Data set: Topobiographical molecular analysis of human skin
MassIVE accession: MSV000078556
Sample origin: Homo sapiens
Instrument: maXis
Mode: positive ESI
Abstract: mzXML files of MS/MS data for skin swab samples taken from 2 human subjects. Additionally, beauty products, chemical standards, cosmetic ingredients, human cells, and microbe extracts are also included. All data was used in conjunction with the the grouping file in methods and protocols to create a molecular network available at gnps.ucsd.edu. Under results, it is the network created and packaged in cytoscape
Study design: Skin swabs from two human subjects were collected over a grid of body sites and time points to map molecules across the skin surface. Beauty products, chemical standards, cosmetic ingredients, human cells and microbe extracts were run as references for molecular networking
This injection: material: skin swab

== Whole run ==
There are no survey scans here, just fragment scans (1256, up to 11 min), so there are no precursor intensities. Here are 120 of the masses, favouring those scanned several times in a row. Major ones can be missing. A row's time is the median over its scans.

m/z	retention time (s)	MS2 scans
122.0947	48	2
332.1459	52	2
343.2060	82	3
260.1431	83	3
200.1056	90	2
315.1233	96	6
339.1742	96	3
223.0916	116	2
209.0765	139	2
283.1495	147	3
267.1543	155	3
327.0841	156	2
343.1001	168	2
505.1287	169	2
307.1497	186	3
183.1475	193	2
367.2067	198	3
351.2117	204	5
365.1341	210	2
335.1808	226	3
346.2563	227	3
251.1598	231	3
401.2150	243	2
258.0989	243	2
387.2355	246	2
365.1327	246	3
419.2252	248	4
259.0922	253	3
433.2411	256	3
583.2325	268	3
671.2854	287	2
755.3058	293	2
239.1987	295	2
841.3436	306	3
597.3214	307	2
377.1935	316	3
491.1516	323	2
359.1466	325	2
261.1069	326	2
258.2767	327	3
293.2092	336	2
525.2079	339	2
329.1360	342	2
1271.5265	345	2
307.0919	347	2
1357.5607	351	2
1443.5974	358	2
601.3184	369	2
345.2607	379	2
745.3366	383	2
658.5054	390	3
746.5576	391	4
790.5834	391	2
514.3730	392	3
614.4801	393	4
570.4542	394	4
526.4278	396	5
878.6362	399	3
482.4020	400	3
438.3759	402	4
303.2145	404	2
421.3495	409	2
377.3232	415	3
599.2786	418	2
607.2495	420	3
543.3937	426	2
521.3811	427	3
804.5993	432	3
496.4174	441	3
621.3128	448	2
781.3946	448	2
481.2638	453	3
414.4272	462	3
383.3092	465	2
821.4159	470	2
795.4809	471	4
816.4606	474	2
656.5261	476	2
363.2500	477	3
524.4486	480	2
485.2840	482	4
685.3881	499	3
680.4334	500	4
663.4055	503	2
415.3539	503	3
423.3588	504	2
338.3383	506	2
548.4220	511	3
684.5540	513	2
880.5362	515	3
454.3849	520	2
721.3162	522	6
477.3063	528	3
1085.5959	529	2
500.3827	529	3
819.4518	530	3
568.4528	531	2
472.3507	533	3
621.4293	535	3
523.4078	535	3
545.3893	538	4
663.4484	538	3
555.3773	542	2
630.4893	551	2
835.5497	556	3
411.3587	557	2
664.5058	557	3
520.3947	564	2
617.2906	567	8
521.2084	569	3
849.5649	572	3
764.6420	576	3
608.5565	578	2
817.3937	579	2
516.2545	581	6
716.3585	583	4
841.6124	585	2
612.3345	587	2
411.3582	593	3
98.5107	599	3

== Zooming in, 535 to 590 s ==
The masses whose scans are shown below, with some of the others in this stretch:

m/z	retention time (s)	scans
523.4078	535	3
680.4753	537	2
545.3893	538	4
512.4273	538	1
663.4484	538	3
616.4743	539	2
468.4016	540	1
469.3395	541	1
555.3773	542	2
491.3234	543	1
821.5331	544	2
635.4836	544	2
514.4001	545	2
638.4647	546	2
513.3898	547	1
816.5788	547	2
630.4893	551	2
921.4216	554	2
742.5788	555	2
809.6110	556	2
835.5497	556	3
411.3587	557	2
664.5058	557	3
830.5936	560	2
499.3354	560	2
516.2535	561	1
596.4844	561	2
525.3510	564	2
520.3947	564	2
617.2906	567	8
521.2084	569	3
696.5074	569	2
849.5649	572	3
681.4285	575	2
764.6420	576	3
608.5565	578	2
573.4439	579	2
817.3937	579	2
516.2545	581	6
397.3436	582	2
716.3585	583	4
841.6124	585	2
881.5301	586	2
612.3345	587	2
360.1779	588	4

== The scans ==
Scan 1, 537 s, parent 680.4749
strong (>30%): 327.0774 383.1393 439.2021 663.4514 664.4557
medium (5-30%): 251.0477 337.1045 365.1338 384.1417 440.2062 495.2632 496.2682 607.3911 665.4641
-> Tentatively Tris(2,4-di-tert-butylphenyl)phosphate, CC(C)(C)c1ccc(OP(=O)(Oc2ccc(C(C)(C)C)cc2C(C)(C)C)Oc2ccc(C(C)(C)C)cc2C(C)(C)C)c(C(C)(C)C)c1 (C42H63O4P, [M+NH4]+). A better scan would help confirm this.
Annotated peaks: 663.4514: C42H64O4P+ loss of NH3; 607.3911: C38H56O4P+ loss of C4H11N; 495.2632: C30H40O4P+; 439.2021: C26H32O4P+; 383.1393: C22H24O4P+
Candidates for C42H63O4P [M+NH4]+, with the chance of each: 0.64 Tris(2,4-di-tert-butylphenyl)phosphate, CC(C)(C)c1ccc(OP(=O)(Oc2ccc(C(C)(C)C)cc2C(C)(C)C)Oc2ccc(C(C)(C)C)cc2C(C)(C)C)c(C(C)(C)C)c1; 0.36 none of these

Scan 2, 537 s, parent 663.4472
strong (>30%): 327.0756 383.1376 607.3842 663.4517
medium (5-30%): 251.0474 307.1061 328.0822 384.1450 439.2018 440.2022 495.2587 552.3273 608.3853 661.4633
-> Appears at about the same time as scan 1, and together they fit one molecule, C42H63O4P, as [M+NH4]+ there and [M+H]+ here. So this ion is probably C42H64O4P+.
Annotated peaks: 663.4517: precursor; 607.3842: C38H56O4P+ loss of C4H8; 495.2587: C30H40O4P+; 439.2018: C26H32O4P+; 383.1376: C22H24O4P+; 307.1061: C16H20O4P+

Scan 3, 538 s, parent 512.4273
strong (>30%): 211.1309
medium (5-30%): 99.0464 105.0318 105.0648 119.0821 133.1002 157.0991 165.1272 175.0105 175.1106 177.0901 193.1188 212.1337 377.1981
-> Tentative composition C30H58NO5+.
Annotated peaks: 211.1309: C12H19O3+; 177.0901: C11H13O2+; 175.1106: C12H15O+; 165.1272: C11H17O+; 157.0991: C12H13+; 133.1002: C10H13+; 105.0318: C7H5O+

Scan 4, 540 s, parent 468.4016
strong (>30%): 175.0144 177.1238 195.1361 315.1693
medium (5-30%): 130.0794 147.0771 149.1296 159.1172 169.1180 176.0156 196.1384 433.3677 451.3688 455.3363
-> Tentative composition C28H54NO4+. A better scan would help confirm this. Much of the strong signal is not assigned to this ion.

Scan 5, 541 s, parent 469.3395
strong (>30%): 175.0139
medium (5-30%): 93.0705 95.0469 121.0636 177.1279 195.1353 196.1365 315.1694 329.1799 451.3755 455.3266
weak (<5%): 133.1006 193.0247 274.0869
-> Tentative composition C27H50O4P+.
Annotated peaks: 455.3266: C26H48O4P+ loss of CH2; 315.1694: C16H28O4P+; 177.1279: C12H17O+; 175.0139: C6H8O4P+; 133.1006: C10H13+; 121.0636: C8H9O+; 95.0469: C6H7O+; 93.0705: C7H9+

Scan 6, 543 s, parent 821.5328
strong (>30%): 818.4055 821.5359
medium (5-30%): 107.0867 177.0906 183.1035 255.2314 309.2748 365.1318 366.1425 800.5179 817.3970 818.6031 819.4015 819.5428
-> Tentative composition C44H78NaO12+. This ion alone may not settle the call.

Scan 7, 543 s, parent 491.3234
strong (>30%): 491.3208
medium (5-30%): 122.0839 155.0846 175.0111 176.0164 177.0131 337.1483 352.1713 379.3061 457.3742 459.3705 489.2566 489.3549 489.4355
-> Tentative composition C27H49NaO4P+. This ion alone may not settle the call.

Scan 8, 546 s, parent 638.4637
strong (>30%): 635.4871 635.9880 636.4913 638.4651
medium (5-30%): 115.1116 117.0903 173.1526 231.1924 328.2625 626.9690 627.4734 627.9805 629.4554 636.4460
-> Tentative composition C34H65NNaO8+. This ion alone may not settle the call.

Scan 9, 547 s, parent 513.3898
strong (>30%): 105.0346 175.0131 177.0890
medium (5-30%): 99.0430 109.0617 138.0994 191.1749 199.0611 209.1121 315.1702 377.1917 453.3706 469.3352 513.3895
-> Tentative composition C33H53O4+. A better scan would help confirm this.
Annotated peaks: 513.3895: precursor; 453.3706: C31H49O2+ loss of C2H4O2; 177.0890: C11H13O2+; 105.0346: C7H5O+; 99.0430: C5H7O2+
Candidates for C33H52O4 [M+H]+, with the chance of each: 0.12 COC(=O)C12CCC(C)C(C)C1C1=CCC3C4(C)CCC(OC(C)=O)C(C)(C)C4CCC3(C)C1(C)CC2; 0.12 COC(=O)C12CCC(C)(C)CC1C1=CCC3C4(C)CCC(OC(C)=O)C(C)(C)C4CCC3(C)C1(C)CC2; 0.03 COC(=O)C12CCC(C)(C)CC1C1=CCC3C4(C)CCC5(OCCO5)C(C)(C)C4CCC3(C)C1(C)CC2; 0.73 none of these

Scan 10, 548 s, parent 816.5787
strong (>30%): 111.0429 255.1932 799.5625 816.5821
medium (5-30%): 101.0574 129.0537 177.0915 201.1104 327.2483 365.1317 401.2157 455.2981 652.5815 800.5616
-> Tentative composition C44H82NO12+. A better scan would help confirm this.
Annotated peaks: 816.5821: precursor; 652.5815: C40H78NO5+; 455.2981: C25H43O7+; 401.2157: C20H33O8+; 327.2483: C19H35O4+; 255.1932: C15H27O3+; 201.1104: C10H17O4+; 177.0915: C11H13O2+; 129.0537: C6H9O3+; 111.0429: C6H7O2+; 101.0574: C5H9O2+

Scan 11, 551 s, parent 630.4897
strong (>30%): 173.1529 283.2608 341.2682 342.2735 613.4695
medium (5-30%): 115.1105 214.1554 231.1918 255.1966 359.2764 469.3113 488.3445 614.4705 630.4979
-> Ion C35H68NO8+, likely [M+NH4]+ of C35H64O8; structure open. A better scan would help confirm this.
Annotated peaks: 630.4979: precursor; 613.4695: C35H65O8+ loss of NH3; 359.2764: C20H39O5+; 341.2682: C20H37O4+; 283.2608: C18H35O2+; 231.1918: C13H27O3+; 173.1529: C10H21O2+; 115.1105: C7H15O+

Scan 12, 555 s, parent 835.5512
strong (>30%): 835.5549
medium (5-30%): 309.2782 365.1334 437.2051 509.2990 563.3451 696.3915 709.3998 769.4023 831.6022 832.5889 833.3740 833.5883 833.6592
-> Tentative composition C45H80NaO12+. This ion alone may not settle the call.

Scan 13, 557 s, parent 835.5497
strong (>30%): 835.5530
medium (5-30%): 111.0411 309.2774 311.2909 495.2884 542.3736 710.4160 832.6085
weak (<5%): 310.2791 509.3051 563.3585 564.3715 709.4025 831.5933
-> Ion C45H80NaO12+, likely [M+Na]+ of C45H80O12; structure open. This ion alone may not settle the call.
Annotated peaks: 835.5530: precursor; 709.4025: C36H62NaO12+; 311.2909: C20H39O2+; 111.0411: C4H8NaO2+

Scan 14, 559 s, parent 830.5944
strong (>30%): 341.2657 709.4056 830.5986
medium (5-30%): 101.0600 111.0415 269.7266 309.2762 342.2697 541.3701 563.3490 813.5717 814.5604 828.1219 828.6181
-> Comes out with scan 13, and together they fit one molecule, C45H80O12, as [M+Na]+ there and [M+NH4]+ here. That would make the ion C45H84NO12+.

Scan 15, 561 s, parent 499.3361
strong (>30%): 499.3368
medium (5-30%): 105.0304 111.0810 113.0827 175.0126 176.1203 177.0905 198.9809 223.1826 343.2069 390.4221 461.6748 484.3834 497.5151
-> Tentative composition C29H48NaO5+. This ion alone may not settle the call.

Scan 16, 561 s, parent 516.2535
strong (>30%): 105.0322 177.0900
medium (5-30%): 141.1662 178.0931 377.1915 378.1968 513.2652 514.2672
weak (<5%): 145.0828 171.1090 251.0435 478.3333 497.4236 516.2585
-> Tentative composition C28H38NO8+. A better scan would help confirm this.
Annotated peaks: 516.2585: precursor; 377.1915: C21H29O6+; 177.0900: C11H13O2+; 105.0322: C7H5O+

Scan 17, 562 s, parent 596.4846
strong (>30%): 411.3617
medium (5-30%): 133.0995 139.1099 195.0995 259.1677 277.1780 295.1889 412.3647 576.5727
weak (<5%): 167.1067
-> Tentative composition C35H66NO6+. A better scan would help confirm this. Much of the strong signal is not assigned to this ion.

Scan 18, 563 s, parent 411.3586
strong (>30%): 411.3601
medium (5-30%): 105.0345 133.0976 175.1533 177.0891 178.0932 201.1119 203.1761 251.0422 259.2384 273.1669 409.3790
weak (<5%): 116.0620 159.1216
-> Tentative composition C29H47O+. May be an in-source fragment.

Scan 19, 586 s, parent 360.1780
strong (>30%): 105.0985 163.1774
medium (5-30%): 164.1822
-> Tentative composition C20H26NO5+. A better scan would help confirm this. Much of the strong signal is not assigned to this ion.

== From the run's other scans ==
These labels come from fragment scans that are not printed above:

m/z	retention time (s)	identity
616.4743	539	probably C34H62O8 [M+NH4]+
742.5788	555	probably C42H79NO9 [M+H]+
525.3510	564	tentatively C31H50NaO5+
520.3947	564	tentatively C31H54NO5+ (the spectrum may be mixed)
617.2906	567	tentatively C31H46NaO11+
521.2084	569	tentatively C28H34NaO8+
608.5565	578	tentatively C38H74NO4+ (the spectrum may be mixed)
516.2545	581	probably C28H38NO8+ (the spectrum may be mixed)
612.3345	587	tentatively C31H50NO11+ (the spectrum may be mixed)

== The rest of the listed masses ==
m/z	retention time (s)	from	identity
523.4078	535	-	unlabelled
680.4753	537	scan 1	tentatively Tris(2,4-di-tert-butylphenyl)phosphate, C42H63O4P [M+NH4]+, usually a lab contaminant
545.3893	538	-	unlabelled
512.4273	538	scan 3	tentatively C30H58NO5+
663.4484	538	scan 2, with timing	probably [M+H]+ of the molecule that gives 680.4753 (tentatively Tris(2,4-di-tert-butylphenyl)phosphate), usually a lab contaminant
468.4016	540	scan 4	tentatively C28H54NO4+ (the spectrum may be mixed)
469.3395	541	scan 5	tentatively C27H50O4P+
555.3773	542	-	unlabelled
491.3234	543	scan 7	tentatively C27H49NaO4P+
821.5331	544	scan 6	tentatively C44H78NaO12+
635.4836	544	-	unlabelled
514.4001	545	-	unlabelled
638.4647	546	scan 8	tentatively C34H65NNaO8+
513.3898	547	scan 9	tentatively C33H53O4+
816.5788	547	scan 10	tentatively C44H82NO12+
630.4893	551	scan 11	probably C35H64O8 [M+NH4]+
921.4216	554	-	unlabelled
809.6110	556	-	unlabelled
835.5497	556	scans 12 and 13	probably C45H80O12 [M+Na]+
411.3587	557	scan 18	tentatively C29H47O+
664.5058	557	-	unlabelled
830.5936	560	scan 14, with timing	probably [M+NH4]+ of the molecule that gives 835.5497 (C45H80O12)
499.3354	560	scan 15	tentatively C29H48NaO5+
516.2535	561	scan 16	tentatively C28H38NO8+
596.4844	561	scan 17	tentatively C35H66NO6+ (the spectrum may be mixed)
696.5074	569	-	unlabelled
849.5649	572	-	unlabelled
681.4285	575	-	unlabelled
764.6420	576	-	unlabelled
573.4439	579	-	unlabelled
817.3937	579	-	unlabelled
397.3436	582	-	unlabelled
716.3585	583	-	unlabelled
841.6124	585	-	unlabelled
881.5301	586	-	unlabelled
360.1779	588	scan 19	tentatively C20H26NO5+ (the spectrum may be mixed)

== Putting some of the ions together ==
- At 537 s, 2 masses probably come from one molecule, tentatively Tris(2,4-di-tert-butylphenyl)phosphate (C42H63O4P), usually a lab contaminant: 680.4753 [M+NH4]+ and 663.4484 [M+H]+.
- At 556 s, 2 masses probably come from one molecule, C45H80O12: 835.5497 [M+Na]+ and 830.5936 [M+NH4]+.